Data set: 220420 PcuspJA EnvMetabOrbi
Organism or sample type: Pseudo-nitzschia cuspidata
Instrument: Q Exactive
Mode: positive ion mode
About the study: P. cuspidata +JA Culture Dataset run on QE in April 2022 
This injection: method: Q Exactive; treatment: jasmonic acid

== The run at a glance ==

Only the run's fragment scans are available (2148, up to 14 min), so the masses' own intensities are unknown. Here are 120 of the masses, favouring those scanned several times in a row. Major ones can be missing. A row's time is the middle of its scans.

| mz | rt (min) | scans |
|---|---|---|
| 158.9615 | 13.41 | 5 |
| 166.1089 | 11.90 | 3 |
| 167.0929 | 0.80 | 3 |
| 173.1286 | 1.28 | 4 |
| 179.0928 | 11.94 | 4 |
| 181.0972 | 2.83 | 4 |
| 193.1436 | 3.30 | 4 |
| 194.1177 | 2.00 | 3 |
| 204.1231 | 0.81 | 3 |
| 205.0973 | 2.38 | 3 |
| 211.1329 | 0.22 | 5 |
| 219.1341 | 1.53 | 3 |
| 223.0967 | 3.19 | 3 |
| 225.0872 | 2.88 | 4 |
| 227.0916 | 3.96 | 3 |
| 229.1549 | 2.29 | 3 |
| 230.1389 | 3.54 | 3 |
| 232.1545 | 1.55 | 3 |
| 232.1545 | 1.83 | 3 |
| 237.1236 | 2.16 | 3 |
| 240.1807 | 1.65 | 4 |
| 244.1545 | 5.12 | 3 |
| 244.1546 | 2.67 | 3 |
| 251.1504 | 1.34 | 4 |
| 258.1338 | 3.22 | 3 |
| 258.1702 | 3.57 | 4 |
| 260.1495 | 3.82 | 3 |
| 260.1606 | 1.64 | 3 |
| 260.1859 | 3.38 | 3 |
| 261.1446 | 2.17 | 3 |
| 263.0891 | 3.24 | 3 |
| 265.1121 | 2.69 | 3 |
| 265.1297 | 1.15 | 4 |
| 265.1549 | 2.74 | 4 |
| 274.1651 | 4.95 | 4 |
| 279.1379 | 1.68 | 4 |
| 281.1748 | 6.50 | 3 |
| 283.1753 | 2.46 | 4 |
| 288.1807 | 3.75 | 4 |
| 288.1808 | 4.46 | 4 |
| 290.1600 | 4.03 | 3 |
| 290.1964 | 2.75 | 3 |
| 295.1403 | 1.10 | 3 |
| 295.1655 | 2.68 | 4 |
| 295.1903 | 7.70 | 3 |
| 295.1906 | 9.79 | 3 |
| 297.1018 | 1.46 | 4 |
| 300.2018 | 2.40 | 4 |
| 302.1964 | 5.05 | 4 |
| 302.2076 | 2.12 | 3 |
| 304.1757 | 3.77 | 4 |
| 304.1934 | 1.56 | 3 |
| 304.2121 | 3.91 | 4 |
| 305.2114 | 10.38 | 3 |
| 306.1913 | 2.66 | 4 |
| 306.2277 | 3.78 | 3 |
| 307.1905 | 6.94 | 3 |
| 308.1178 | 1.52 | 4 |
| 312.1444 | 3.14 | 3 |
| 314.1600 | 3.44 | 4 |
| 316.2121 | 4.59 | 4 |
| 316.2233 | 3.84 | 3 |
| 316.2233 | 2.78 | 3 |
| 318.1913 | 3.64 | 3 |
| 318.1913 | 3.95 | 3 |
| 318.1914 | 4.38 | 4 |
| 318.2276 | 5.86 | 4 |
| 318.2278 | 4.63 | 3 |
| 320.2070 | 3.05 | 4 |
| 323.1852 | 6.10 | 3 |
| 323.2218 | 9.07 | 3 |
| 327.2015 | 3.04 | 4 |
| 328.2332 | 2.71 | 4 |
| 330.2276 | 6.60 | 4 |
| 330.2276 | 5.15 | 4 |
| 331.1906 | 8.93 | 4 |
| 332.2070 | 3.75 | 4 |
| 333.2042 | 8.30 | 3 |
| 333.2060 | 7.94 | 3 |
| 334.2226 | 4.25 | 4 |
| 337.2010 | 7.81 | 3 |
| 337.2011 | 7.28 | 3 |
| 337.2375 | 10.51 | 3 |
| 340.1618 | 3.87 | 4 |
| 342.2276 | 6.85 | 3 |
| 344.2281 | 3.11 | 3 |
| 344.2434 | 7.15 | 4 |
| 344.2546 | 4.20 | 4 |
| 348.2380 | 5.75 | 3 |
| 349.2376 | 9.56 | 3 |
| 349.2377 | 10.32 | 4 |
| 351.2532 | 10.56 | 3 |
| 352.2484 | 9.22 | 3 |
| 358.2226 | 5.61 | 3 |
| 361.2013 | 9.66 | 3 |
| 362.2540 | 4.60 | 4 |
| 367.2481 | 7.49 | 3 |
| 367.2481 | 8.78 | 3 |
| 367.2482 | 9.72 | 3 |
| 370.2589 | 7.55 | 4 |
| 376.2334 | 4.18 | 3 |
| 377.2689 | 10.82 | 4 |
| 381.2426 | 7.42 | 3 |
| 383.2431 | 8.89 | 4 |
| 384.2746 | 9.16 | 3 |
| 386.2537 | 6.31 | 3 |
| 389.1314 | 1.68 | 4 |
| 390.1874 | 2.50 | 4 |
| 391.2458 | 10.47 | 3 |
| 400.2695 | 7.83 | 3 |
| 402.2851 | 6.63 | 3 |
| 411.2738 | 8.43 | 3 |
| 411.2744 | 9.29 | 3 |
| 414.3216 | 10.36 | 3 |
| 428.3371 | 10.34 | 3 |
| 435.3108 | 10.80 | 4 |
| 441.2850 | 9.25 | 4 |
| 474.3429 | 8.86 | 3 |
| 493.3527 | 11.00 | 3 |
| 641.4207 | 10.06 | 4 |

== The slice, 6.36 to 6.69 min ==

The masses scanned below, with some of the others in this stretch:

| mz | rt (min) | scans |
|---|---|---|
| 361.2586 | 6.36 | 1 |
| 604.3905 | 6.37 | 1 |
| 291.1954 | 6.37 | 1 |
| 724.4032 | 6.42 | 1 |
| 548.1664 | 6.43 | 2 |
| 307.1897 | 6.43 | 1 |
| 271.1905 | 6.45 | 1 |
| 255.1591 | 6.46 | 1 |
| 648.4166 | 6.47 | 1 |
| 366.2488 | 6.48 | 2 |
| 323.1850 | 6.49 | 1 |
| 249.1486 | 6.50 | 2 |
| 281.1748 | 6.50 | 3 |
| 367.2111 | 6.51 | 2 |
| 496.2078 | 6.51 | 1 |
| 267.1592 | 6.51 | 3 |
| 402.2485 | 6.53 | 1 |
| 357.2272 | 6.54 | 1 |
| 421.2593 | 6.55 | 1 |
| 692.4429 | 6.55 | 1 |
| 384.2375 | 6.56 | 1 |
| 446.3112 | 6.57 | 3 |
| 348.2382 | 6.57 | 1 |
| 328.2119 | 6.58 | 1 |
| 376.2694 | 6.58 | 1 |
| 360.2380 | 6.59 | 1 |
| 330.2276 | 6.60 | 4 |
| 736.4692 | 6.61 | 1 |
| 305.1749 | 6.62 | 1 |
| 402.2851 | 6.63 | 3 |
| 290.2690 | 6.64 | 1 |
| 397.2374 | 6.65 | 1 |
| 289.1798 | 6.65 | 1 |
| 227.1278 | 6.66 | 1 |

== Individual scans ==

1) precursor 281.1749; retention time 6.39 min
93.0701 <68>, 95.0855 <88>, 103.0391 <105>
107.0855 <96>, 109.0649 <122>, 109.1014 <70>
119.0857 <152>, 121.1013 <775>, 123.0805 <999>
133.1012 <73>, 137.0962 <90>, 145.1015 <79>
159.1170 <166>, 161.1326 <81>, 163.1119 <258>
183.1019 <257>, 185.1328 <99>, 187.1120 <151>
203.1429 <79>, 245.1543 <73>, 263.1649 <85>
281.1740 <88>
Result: The ion is C16H25O4+. Estimated probability 1.00.
Assigned peaks: 281.1740 precursor; 263.1649 C16H23O3+ (H2O lost); 245.1543 C16H21O2+ (2 H2O lost); 203.1429 C14H19O+ (C2H6O3 lost); 187.1120 C13H15O+; 185.1328 C14H17+; 183.1019 C10H15O3+ (C6H10O lost); 163.1119 C11H15O+; 161.1326 C12H17+; 159.1170 C12H15+; 145.1015 C11H13+; 119.0857 C9H11+; 109.1014 C8H13+; 109.0649 C7H9O+; 107.0855 C8H11+; 103.0391 C4H7O3+; 95.0855 C7H11+; 93.0701 C7H9+

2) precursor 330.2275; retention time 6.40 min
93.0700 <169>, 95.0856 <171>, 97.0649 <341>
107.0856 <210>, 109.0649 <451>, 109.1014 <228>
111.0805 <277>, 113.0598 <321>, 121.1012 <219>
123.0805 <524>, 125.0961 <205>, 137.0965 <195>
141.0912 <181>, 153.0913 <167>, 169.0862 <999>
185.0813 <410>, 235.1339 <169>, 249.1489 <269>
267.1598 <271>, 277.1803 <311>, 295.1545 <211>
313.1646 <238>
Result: Ion C17H32NO5+, likely [M+NH4]+ of C17H28O5; structure open. Estimated probability 0.95.
Assigned peaks: 277.1803 C17H25O3+ (2 H2O + NH3 lost); 267.1598 C15H23O4+; 249.1489 C15H21O3+; 235.1339 C14H19O3+; 185.0813 C9H13O4+; 169.0862 C9H13O3+; 153.0913 C9H13O2+; 141.0912 C8H13O2+; 125.0961 C8H13O+; 113.0598 C6H9O2+; 111.0805 C7H11O+; 109.1014 C8H13+; 109.0649 C7H9O+; 107.0856 C8H11+; 97.0649 C6H9O+; 95.0856 C7H11+; 93.0700 C7H9+

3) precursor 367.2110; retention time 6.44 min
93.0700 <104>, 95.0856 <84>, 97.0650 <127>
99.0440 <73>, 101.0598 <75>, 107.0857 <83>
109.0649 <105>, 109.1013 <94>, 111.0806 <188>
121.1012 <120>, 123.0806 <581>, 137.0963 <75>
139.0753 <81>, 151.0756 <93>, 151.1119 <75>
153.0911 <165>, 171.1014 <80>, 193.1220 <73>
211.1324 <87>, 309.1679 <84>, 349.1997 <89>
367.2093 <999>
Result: Losses from the precursor: H2O to 349.1997. Tentative formulas, best first: C20H31O6+ 0.67. Under C20H31O6+: fragments: 211.1324 C12H19O3+, 193.1220 C12H17O2+, 171.1014 C9H15O3+, 153.0911 C9H13O2+, 151.1119 C10H15O+, 151.0756 C9H11O2+, 139.0753 C8H11O2+, 111.0806 C7H11O+, 109.1013 C8H13+, 109.0649 C7H9O+, 107.0857 C8H11+, 101.0598 C5H9O2+, 99.0440 C5H7O2+, 97.0650 C6H9O+, 95.0856 C7H11+, 93.0700 C7H9+. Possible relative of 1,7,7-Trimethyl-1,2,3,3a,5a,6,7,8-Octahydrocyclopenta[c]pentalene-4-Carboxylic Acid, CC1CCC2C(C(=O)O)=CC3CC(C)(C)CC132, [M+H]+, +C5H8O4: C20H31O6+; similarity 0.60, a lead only.

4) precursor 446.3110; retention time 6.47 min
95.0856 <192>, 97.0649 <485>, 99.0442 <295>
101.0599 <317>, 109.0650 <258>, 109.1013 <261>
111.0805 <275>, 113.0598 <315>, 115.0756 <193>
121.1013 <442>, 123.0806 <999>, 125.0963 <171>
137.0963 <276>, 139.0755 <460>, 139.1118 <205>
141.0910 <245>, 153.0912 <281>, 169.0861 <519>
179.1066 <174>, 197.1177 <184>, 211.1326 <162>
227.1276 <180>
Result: Tentative formulas, best first: C23H44NO7+ 0.79. Under C23H44NO7+: assigned ions: 227.1276 C12H19O4+, 211.1326 C12H19O3+, 197.1177 C11H17O3+, 179.1066 C11H15O2+, 169.0861 C9H13O3+, 153.0912 C9H13O2+, 141.0910 C8H13O2+, 139.1118 C9H15O+, 139.0755 C8H11O2+, 125.0963 C8H13O+, 115.0756 C6H11O2+, 113.0598 C6H9O2+, 111.0805 C7H11O+, 109.1013 C8H13+, 109.0650 C7H9O+, 101.0599 C5H9O2+, 99.0442 C5H7O2+, 97.0649 C6H9O+, 95.0856 C7H11+.

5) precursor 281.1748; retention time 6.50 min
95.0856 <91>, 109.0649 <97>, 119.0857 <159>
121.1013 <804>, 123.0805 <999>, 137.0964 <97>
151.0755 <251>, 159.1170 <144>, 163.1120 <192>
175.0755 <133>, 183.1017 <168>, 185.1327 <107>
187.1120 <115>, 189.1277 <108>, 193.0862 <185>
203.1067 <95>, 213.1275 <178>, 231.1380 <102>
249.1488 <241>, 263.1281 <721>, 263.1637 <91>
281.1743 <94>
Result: The ion is C16H25O4+. Estimated probability 1.00.
Assigned peaks: 281.1743 precursor; 263.1637 C16H23O3+ (H2O lost); 249.1488 C15H21O3+ (CH4O lost); 231.1380 C15H19O2+; 213.1275 C15H17O+; 203.1067 C13H15O2+; 193.0862 C11H13O3+ (C5H12O lost); 189.1277 C13H17O+ (C3H8O3 lost); 187.1120 C13H15O+; 185.1327 C14H17+; 183.1017 C10H15O3+ (C6H10O lost); 163.1120 C11H15O+; 159.1170 C12H15+; 151.0755 C9H11O2+; 119.0857 C9H11+; 109.0649 C7H9O+; 95.0856 C7H11+

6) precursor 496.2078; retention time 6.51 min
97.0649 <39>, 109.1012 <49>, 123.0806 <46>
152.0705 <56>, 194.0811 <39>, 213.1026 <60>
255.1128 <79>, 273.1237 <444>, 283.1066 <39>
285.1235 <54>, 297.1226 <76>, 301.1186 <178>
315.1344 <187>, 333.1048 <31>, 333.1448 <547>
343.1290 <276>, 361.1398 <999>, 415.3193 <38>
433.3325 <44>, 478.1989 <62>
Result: Ion C26H30N3O7+, likely [M+H]+ of C26H29N3O7; structure open. Estimated probability 0.85.
Assigned peaks: 478.1989 C26H28N3O6+ (H2O lost); 361.1398 C18H21N2O6+; 343.1290 C18H19N2O5+; 333.1448 C17H21N2O5+; 315.1344 C17H19N2O4+; 301.1186 C16H17N2O4+; 285.1235 C16H17N2O3+; 273.1237 C15H17N2O3+; 255.1128 C15H15N2O2+; 213.1026 C13H13N2O+; 152.0705 C8H10NO2+; 109.1012 C8H13+

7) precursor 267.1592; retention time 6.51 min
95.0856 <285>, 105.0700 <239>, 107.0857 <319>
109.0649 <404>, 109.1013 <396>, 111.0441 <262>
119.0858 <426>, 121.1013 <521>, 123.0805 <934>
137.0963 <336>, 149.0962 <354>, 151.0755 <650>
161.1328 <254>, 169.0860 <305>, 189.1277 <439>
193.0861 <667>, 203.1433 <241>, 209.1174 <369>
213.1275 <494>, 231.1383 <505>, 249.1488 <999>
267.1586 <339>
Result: The ion is C15H23O4+. Estimated probability 1.00.
Assigned peaks: 267.1586 precursor; 249.1488 C15H21O3+ (H2O lost); 231.1383 C15H19O2+ (2 H2O lost); 213.1275 C15H17O+ (3 H2O lost); 209.1174 C12H17O3+ (C3H6O lost); 203.1433 C14H19O+ (CH2O2 + H2O lost); 193.0861 C11H13O3+ (C4H10O lost); 189.1277 C13H17O+ (C2H6O3 lost); 169.0860 C9H13O3+ (C6H10O lost); 161.1328 C12H17+; 151.0755 C9H11O2+; 149.0962 C10H13O+; 119.0858 C9H11+; 111.0441 C6H7O2+; 109.1013 C8H13+; 109.0649 C7H9O+; 107.0857 C8H11+; 105.0700 C8H9+; 95.0856 C7H11+

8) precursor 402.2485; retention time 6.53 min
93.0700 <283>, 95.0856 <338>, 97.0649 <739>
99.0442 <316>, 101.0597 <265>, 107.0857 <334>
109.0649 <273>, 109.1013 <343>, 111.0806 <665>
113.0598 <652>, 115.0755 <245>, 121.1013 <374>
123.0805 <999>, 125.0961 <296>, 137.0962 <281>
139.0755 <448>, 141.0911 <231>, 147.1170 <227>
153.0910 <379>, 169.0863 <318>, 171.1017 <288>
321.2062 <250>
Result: Ion formula probably C20H36NO7+. Estimated probability 0.80.
Assigned peaks: 321.2062 C19H29O4+; 171.1017 C9H15O3+; 169.0863 C9H13O3+; 153.0910 C9H13O2+; 147.1170 C11H15+; 141.0911 C8H13O2+; 139.0755 C8H11O2+; 125.0961 C8H13O+; 115.0755 C6H11O2+; 113.0598 C6H9O2+; 111.0806 C7H11O+; 109.1013 C8H13+; 109.0649 C7H9O+; 107.0857 C8H11+; 101.0597 C5H9O2+; 99.0442 C5H7O2+; 97.0649 C6H9O+; 95.0856 C7H11+; 93.0700 C7H9+

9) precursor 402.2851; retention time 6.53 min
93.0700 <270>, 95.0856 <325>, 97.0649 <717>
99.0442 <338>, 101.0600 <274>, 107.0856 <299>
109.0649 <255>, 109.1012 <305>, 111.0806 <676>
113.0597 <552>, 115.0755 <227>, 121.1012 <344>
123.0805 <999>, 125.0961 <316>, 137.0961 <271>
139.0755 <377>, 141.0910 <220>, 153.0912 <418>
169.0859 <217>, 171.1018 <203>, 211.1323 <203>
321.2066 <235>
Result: Ion C21H40NO6+, likely [M+NH4]+ of C21H36O6; structure open. Estimated probability 0.93.
Assigned peaks: 321.2066 C19H29O4+; 211.1323 C12H19O3+; 171.1018 C9H15O3+; 169.0859 C9H13O3+; 153.0912 C9H13O2+; 141.0910 C8H13O2+; 139.0755 C8H11O2+; 125.0961 C8H13O+; 115.0755 C6H11O2+; 113.0597 C6H9O2+; 111.0806 C7H11O+; 109.1012 C8H13+; 109.0649 C7H9O+; 107.0856 C8H11+; 101.0600 C5H9O2+; 99.0442 C5H7O2+; 97.0649 C6H9O+; 95.0856 C7H11+; 93.0700 C7H9+

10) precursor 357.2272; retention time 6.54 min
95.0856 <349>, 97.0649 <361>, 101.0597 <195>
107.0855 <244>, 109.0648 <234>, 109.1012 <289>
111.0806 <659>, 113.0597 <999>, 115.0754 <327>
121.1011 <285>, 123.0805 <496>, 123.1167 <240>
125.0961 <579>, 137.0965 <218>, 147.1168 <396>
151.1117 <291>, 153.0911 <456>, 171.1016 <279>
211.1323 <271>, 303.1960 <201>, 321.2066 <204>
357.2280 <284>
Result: Ion formula probably C19H33O6+. Estimated probability 0.60.
Assigned peaks: 357.2280 precursor; 321.2066 C19H29O4+ (2 H2O lost); 303.1960 C19H27O3+ (3 H2O lost); 211.1323 C12H19O3+; 171.1016 C9H15O3+; 153.0911 C9H13O2+; 151.1117 C10H15O+; 147.1168 C11H15+; 125.0961 C8H13O+; 123.1167 C9H15+; 115.0754 C6H11O2+; 113.0597 C6H9O2+; 111.0806 C7H11O+; 109.1012 C8H13+; 109.0648 C7H9O+; 107.0855 C8H11+; 101.0597 C5H9O2+; 97.0649 C6H9O+; 95.0856 C7H11+
Chance of each structure for C19H32O6 [M+H]+: Octalactin A, CC(C)C(O)CC1OC1(C)C(=O)C(C)C1CCC(C)C(O)CC(=O)O1: 0.05; CC1C(=O)C(C)(C)C(O)CC(=O)OCCC2OC2(C)CCCCC1O: 0.05; other: 0.90

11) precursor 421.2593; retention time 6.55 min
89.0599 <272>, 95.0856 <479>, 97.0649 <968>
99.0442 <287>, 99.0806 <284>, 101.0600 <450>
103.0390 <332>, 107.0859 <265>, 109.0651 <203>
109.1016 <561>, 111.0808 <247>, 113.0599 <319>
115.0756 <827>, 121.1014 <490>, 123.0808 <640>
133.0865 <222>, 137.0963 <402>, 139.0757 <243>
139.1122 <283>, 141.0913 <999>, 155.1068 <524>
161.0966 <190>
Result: Ion formula probably C24H37O6+. Estimated probability 0.58.
Assigned peaks: 161.0966 C11H13O+; 155.1068 C9H15O2+; 141.0913 C8H13O2+; 139.1122 C9H15O+; 139.0757 C8H11O2+; 115.0756 C6H11O2+; 113.0599 C6H9O2+; 111.0808 C7H11O+; 109.1016 C8H13+; 109.0651 C7H9O+; 107.0859 C8H11+; 103.0390 C4H7O3+; 101.0600 C5H9O2+; 99.0806 C6H11O+; 99.0442 C5H7O2+; 97.0649 C6H9O+; 95.0856 C7H11+

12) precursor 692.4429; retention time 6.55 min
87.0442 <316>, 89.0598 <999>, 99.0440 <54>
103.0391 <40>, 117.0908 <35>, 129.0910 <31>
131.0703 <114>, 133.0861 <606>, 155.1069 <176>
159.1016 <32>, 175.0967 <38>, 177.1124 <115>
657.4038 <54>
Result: Ion C31H66NO15+, likely [M+NH4]+ of C31H62O15; structure open. Estimated probability 0.96.
Assigned peaks: 177.1124 C8H17O4+; 155.1069 C9H15O2+; 131.0703 C6H11O3+; 103.0391 C4H7O3+; 99.0440 C5H7O2+; 89.0598 C4H9O2+; 87.0442 C4H7O2+
Chance of each structure for C31H62O15 [M+NH4]+: C=CCOCCOCCOCCOCCOCCOCCOCCOCCOCCOCCOCCOCCOCCOCCO: 0.26; CC(C)(C)OC(=O)CCOCCOCCOCCOCCOCCOCCOCCOCCOCCOCCOCCOCCO: 0.20; COC(=O)CCOCCOCCOCCOCCOCCOCCOCCOCCOCCOCCOCCOCCOC(C)C: 0.05; other: 0.49

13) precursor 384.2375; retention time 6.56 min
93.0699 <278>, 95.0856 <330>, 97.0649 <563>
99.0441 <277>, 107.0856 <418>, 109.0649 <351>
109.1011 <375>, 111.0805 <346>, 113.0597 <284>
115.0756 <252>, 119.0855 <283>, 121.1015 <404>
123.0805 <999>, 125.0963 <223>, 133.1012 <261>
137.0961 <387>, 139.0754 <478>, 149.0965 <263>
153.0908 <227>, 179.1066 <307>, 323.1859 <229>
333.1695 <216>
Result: Ion C20H34NO6+, likely [M+NH4]+ of C20H30O6; structure open. Estimated probability 0.90.
Assigned peaks: 323.1859 C18H27O5+ (C2H7NO lost); 179.1066 C11H15O2+; 153.0908 C9H13O2+; 149.0965 C10H13O+; 139.0754 C8H11O2+; 125.0963 C8H13O+; 119.0855 C9H11+; 115.0756 C6H11O2+; 113.0597 C6H9O2+; 111.0805 C7H11O+; 109.1011 C8H13+; 109.0649 C7H9O+; 107.0856 C8H11+; 99.0441 C5H7O2+; 97.0649 C6H9O+; 95.0856 C7H11+; 93.0699 C7H9+

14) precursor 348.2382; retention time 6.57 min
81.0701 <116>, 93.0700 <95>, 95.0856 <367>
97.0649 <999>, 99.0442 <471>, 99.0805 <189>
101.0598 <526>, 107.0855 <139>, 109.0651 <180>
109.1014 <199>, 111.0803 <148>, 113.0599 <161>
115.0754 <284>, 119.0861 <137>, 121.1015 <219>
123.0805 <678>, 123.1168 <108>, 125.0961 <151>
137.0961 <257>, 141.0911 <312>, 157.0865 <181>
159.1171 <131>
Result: Ion formula probably C17H34NO6+. Another ion of the same compound would help confirm this. Estimated probability 0.85.
Assigned peaks: 159.1171 C12H15+; 157.0865 C8H13O3+; 141.0911 C8H13O2+; 125.0961 C8H13O+; 123.1168 C9H15+; 119.0861 C9H11+; 115.0754 C6H11O2+; 113.0599 C6H9O2+; 111.0803 C7H11O+; 109.1014 C8H13+; 109.0651 C7H9O+; 107.0855 C8H11+; 101.0598 C5H9O2+; 99.0805 C6H11O+; 99.0442 C5H7O2+; 97.0649 C6H9O+; 95.0856 C7H11+; 93.0700 C7H9+; 81.0701 C6H9+

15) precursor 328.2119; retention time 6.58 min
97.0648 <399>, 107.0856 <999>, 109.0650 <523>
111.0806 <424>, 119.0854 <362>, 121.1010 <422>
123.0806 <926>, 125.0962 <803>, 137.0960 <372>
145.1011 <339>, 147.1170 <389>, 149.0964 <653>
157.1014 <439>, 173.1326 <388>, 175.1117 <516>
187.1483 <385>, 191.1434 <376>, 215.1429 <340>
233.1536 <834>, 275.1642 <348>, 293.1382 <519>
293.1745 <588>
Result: Ion formula probably C17H30NO5+. Estimated probability 0.87.
Assigned peaks: 293.1745 C17H25O4+ (H2O + NH3 lost); 275.1642 C17H23O3+ (2 H2O + NH3 lost); 233.1536 C15H21O2+; 215.1429 C15H19O+; 191.1434 C13H19O+; 187.1483 C14H19+; 175.1117 C12H15O+; 173.1326 C13H17+; 157.1014 C12H13+; 149.0964 C10H13O+; 147.1170 C11H15+; 145.1011 C11H13+; 125.0962 C8H13O+; 119.0854 C9H11+; 111.0806 C7H11O+; 109.0650 C7H9O+; 107.0856 C8H11+; 97.0648 C6H9O+
Chance of each structure for C17H26O5 [M+NH4]+: Botrydial, CC(=O)OC1CC(C)C(C=O)C2(O)C1C(C)(C)CC2(C)C=O: 0.10; CC(=O)OC1CCC2(C)C3C(=O)OCC3C(O)CC2C1(C)C: 0.04; CC(=O)OC1CC2C(C)(C)CC(C)(C=O)C2(O)C(C=O)C1C: 0.04; other: 0.82

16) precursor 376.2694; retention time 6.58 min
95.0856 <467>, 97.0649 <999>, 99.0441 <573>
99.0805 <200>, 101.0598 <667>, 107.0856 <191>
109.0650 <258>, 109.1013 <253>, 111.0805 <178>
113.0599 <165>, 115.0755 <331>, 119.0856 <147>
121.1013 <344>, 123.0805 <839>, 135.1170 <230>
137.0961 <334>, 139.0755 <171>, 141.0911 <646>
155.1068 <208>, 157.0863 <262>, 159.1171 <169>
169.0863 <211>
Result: Ion C19H38NO6+, likely [M+NH4]+ of C19H34O6; structure open. Estimated probability 0.97.
Assigned peaks: 169.0863 C9H13O3+; 159.1171 C12H15+; 157.0863 C8H13O3+; 155.1068 C9H15O2+; 141.0911 C8H13O2+; 139.0755 C8H11O2+; 135.1170 C10H15+; 119.0856 C9H11+; 115.0755 C6H11O2+; 113.0599 C6H9O2+; 111.0805 C7H11O+; 109.1013 C8H13+; 109.0650 C7H9O+; 107.0856 C8H11+; 101.0598 C5H9O2+; 99.0805 C6H11O+; 99.0441 C5H7O2+; 97.0649 C6H9O+; 95.0856 C7H11+

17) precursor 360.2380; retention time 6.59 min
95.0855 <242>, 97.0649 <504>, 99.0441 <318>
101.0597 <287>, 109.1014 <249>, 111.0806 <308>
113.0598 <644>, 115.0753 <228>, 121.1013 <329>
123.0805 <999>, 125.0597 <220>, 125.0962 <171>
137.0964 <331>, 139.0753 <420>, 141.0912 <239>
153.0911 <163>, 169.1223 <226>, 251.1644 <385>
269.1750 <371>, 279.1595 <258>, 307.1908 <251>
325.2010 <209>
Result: Ion C18H34NO6+, likely [M+NH4]+ of C18H30O6; structure open. Estimated probability 0.98.
Assigned peaks: 325.2010 C18H29O5+ (H2O + NH3 lost); 307.1908 C18H27O4+ (2 H2O + NH3 lost); 279.1595 C16H23O4+; 269.1750 C15H25O4+ (C3H9NO2 lost); 251.1644 C15H23O3+; 169.1223 C10H17O2+; 153.0911 C9H13O2+; 141.0912 C8H13O2+; 139.0753 C8H11O2+; 125.0962 C8H13O+; 125.0597 C7H9O2+; 115.0753 C6H11O2+; 113.0598 C6H9O2+; 111.0806 C7H11O+; 109.1014 C8H13+; 101.0597 C5H9O2+; 99.0441 C5H7O2+; 97.0649 C6H9O+; 95.0855 C7H11+

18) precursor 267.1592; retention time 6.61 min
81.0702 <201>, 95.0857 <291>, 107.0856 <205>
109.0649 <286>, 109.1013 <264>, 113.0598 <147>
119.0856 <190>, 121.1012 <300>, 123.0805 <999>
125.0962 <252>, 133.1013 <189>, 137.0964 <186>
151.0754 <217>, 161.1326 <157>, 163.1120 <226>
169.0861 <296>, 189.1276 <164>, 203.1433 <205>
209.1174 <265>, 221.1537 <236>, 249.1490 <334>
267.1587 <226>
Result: Level 3: related to the [M+H-H2O]+ ion of artemisinin, CC1CCC2C(C)C(=O)OC3OC4(C)CCC1C32OO4, with +H2 (+2.0157 Da). That gives C15H23O4+. The link is tentative.
Assigned peaks: 267.1587 precursor; 249.1490 C15H21O3+ (H2O lost); 221.1537 C14H21O2+ (CH2O2 lost); 209.1174 C12H17O3+ (C3H6O lost); 203.1433 C14H19O+ (CH2O2 + H2O lost); 189.1276 C13H17O+ (C2H6O3 lost); 163.1120 C11H15O+; 161.1326 C12H17+; 151.0754 C9H11O2+; 125.0962 C8H13O+; 119.0856 C9H11+; 109.1013 C8H13+; 109.0649 C7H9O+; 107.0856 C8H11+; 95.0857 C7H11+; 81.0702 C6H9+

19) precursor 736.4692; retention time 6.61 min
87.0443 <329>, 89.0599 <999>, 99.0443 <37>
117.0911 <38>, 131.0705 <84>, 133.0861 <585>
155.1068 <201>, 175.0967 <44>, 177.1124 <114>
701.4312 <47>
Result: Ion C33H70NO16+, likely [M+NH4]+ of C33H66O16; structure open. Estimated probability 0.98.
Assigned peaks: 701.4312 C33H65O15+ (H2O + NH3 lost); 177.1124 C8H17O4+; 175.0967 C8H15O4+; 155.1068 C9H15O2+; 131.0705 C6H11O3+; 89.0599 C4H9O2+; 87.0443 C4H7O2+
Chance of each structure for C33H66O16 [M+NH4]+: C=CCOCCOCCOCCOCCOCCOCCOCCOCCOCCOCCOCCOCCOCCOCCOCCO: 0.28; CC(C)(C)OC(=O)CCOCCOCCOCCOCCOCCOCCOCCOCCOCCOCCOCCOCCOCCO: 0.08; OCCOCCOCCOCCOCCOCCOCCOCCOCCOCCOCCOCCOCCOCCOC1CCCCO1 (in silico): 0.04; other: 0.60

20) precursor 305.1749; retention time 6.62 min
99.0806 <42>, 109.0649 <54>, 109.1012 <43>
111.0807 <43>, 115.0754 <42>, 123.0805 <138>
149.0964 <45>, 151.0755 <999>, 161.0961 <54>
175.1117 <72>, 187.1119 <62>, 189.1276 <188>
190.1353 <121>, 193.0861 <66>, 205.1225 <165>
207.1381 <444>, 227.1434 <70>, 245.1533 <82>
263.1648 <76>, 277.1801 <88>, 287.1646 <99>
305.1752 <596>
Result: The ion is C18H25O4+. Estimated probability 0.99.
Assigned peaks: 305.1752 precursor; 287.1646 C18H23O3+ (H2O lost); 277.1801 C17H25O3+ (CO lost); 263.1648 C16H23O3+ (C2H2O lost); 245.1533 C16H21O2+ (C2H4O2 lost); 227.1434 C16H19O+ (C2H6O3 lost); 207.1381 C13H19O2+ (C5H6O2 lost); 205.1225 C13H17O2+; 193.0861 C11H13O3+; 190.1353 C13H18O+•; 189.1276 C13H17O+; 187.1119 C13H15O+; 175.1117 C12H15O+; 161.0961 C11H13O+; 151.0755 C9H11O2+; 149.0964 C10H13O+; 115.0754 C6H11O2+; 111.0807 C7H11O+; 109.1012 C8H13+; 109.0649 C7H9O+; 99.0806 C6H11O+

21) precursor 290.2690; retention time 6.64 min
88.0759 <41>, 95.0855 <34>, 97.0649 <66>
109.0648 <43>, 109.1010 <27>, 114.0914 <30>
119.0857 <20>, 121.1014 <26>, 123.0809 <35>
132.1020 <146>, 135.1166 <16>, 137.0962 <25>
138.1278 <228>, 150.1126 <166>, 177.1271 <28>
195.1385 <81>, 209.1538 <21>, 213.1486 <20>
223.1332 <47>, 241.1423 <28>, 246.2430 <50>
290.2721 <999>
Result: Tentative formulas, best first: C16H36NO3+ 0.61. Under C16H36NO3+: fragment formulas: 246.2430 C14H32NO2+, 150.1126 C6H16NO3+, 138.1278 C9H16N+, 135.1166 C10H15+, 132.1020 C6H14NO2+, 119.0857 C9H11+, 114.0914 C6H12NO+, 109.1010 C8H13+, 109.0648 C7H9O+, 97.0649 C6H9O+, 95.0855 C7H11+, 88.0759 C4H10NO+.

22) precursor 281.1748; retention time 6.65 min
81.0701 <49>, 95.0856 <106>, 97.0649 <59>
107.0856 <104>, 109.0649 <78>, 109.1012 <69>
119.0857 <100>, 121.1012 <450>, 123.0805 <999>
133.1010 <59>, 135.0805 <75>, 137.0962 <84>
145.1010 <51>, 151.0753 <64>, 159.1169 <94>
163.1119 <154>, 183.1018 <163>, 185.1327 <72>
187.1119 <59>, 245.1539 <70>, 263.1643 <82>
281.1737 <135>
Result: The ion is C16H25O4+. Estimated probability 1.00.
Assigned peaks: 281.1737 precursor; 263.1643 C16H23O3+ (H2O lost); 245.1539 C16H21O2+ (2 H2O lost); 187.1119 C13H15O+; 185.1327 C14H17+; 183.1018 C10H15O3+ (C6H10O lost); 163.1119 C11H15O+; 159.1169 C12H15+; 151.0753 C9H11O2+; 145.1010 C11H13+; 135.0805 C9H11O+; 119.0857 C9H11+; 109.1012 C8H13+; 109.0649 C7H9O+; 107.0856 C8H11+; 97.0649 C6H9O+; 95.0856 C7H11+; 81.0701 C6H9+

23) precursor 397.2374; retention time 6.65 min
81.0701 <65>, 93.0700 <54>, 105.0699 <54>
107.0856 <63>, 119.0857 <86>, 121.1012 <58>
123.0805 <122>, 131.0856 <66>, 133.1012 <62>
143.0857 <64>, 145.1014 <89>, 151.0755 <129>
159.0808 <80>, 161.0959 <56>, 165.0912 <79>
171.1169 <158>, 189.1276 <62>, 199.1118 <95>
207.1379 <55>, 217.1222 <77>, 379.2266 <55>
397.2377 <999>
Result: The ion is C25H33O4+. Estimated probability 1.00.
Assigned peaks: 397.2377 precursor; 379.2266 C25H31O3+ (H2O lost); 217.1222 C14H17O2+; 207.1379 C13H19O2+; 199.1118 C14H15O+; 189.1276 C13H17O+; 171.1169 C13H15+; 165.0912 C10H13O2+; 161.0959 C11H13O+; 159.0808 C11H11O+; 151.0755 C9H11O2+; 145.1014 C11H13+; 143.0857 C11H11+; 131.0856 C10H11+; 119.0857 C9H11+; 107.0856 C8H11+; 105.0699 C8H9+; 93.0700 C7H9+; 81.0701 C6H9+

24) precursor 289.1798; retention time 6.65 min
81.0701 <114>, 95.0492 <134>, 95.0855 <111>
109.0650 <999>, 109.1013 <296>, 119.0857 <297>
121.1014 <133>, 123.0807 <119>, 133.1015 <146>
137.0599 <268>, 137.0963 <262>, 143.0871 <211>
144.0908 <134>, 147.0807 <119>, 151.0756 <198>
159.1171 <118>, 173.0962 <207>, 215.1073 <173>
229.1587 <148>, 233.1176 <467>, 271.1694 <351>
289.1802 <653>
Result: The ion is C18H25O3+. Estimated probability 1.00.
Assigned peaks: 289.1802 precursor; 271.1694 C18H23O2+ (H2O lost); 233.1176 C14H17O3+ (C4H8 lost); 229.1587 C16H21O+ (C2H4O2 lost); 215.1073 C14H15O2+ (C4H10O lost); 173.0962 C12H13O+; 159.1171 C12H15+; 151.0756 C9H11O2+; 147.0807 C10H11O+; 137.0599 C8H9O2+; 119.0857 C9H11+; 109.1013 C8H13+; 109.0650 C7H9O+; 95.0855 C7H11+; 95.0492 C6H7O+; 81.0701 C6H9+

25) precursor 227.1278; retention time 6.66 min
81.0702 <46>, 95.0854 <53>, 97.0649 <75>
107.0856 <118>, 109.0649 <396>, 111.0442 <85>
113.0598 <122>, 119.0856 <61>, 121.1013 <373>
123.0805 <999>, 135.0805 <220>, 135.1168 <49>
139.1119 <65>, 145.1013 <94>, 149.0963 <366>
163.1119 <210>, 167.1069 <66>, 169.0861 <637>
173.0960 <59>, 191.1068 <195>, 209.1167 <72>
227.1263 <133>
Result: The ion is C12H19O4+. Estimated probability 1.00.
Assigned peaks: 227.1263 precursor; 209.1167 C12H17O3+ (H2O lost); 191.1068 C12H15O2+ (2 H2O lost); 173.0960 C12H13O+ (3 H2O lost); 169.0861 C9H13O3+ (C3H6O lost); 167.1069 C10H15O2+ (C2H4O2 lost); 163.1119 C11H15O+ (CH2O2 + H2O lost); 149.0963 C10H13O+ (C2H6O3 lost); 145.1013 C11H13+; 139.1119 C9H15O+ (C3H4O3 lost); 135.1168 C10H15+ (C2H4O4 lost); 135.0805 C9H11O+ (C3H8O3 lost); 119.0856 C9H11+; 113.0598 C6H9O2+; 111.0442 C6H7O2+; 109.0649 C7H9O+; 107.0856 C8H11+; 97.0649 C6H9O+; 95.0854 C7H11+; 81.0702 C6H9+

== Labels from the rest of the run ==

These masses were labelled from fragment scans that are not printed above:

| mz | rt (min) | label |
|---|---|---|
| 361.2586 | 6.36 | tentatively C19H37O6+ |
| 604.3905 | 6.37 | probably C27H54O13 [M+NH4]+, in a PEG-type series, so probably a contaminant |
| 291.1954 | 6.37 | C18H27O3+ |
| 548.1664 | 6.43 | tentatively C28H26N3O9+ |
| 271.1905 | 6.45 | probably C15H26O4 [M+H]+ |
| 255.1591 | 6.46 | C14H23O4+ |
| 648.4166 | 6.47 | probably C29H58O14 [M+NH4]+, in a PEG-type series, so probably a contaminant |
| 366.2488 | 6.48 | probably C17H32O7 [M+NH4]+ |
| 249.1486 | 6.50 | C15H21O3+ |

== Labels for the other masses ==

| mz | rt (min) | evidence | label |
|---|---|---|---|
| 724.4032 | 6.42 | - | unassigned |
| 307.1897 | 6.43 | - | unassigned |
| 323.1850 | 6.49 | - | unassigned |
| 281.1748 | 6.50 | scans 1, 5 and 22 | C16H25O4+ |
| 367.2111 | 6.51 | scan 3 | unassigned |
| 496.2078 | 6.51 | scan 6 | probably C26H29N3O7 [M+H]+ |
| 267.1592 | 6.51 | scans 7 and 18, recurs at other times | C15H23O4+ (perhaps background, or a peak's tail) |
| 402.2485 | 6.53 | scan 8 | tentatively C20H36NO7+ |
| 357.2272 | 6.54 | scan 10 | tentatively C19H33O6+ |
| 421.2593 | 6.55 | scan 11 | tentatively C24H37O6+ |
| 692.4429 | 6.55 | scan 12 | probably C31H62O15 [M+NH4]+, in a PEG-type series, so probably a contaminant |
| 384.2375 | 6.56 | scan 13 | probably C20H30O6 [M+NH4]+ |
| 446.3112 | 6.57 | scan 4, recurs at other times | unassigned (perhaps background, or a peak's tail) |
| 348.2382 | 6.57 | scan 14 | tentatively C17H34NO6+ |
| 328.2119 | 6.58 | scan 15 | tentatively C17H30NO5+ |
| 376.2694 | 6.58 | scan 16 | probably C19H34O6 [M+NH4]+ |
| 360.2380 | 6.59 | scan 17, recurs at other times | probably C18H30O6 [M+NH4]+ (perhaps background, or a peak's tail) |
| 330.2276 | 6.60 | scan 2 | probably C17H28O5 [M+NH4]+ |
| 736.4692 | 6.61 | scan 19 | probably C33H66O16 [M+NH4]+, in a PEG-type series, so probably a contaminant |
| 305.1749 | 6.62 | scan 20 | C18H25O4+ |
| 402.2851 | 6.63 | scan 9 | probably C21H36O6 [M+NH4]+ |
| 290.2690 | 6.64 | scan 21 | unassigned |
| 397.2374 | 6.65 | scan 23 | C25H33O4+ |
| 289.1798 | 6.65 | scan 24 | C18H25O3+ |
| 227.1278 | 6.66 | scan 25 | C12H19O4+ |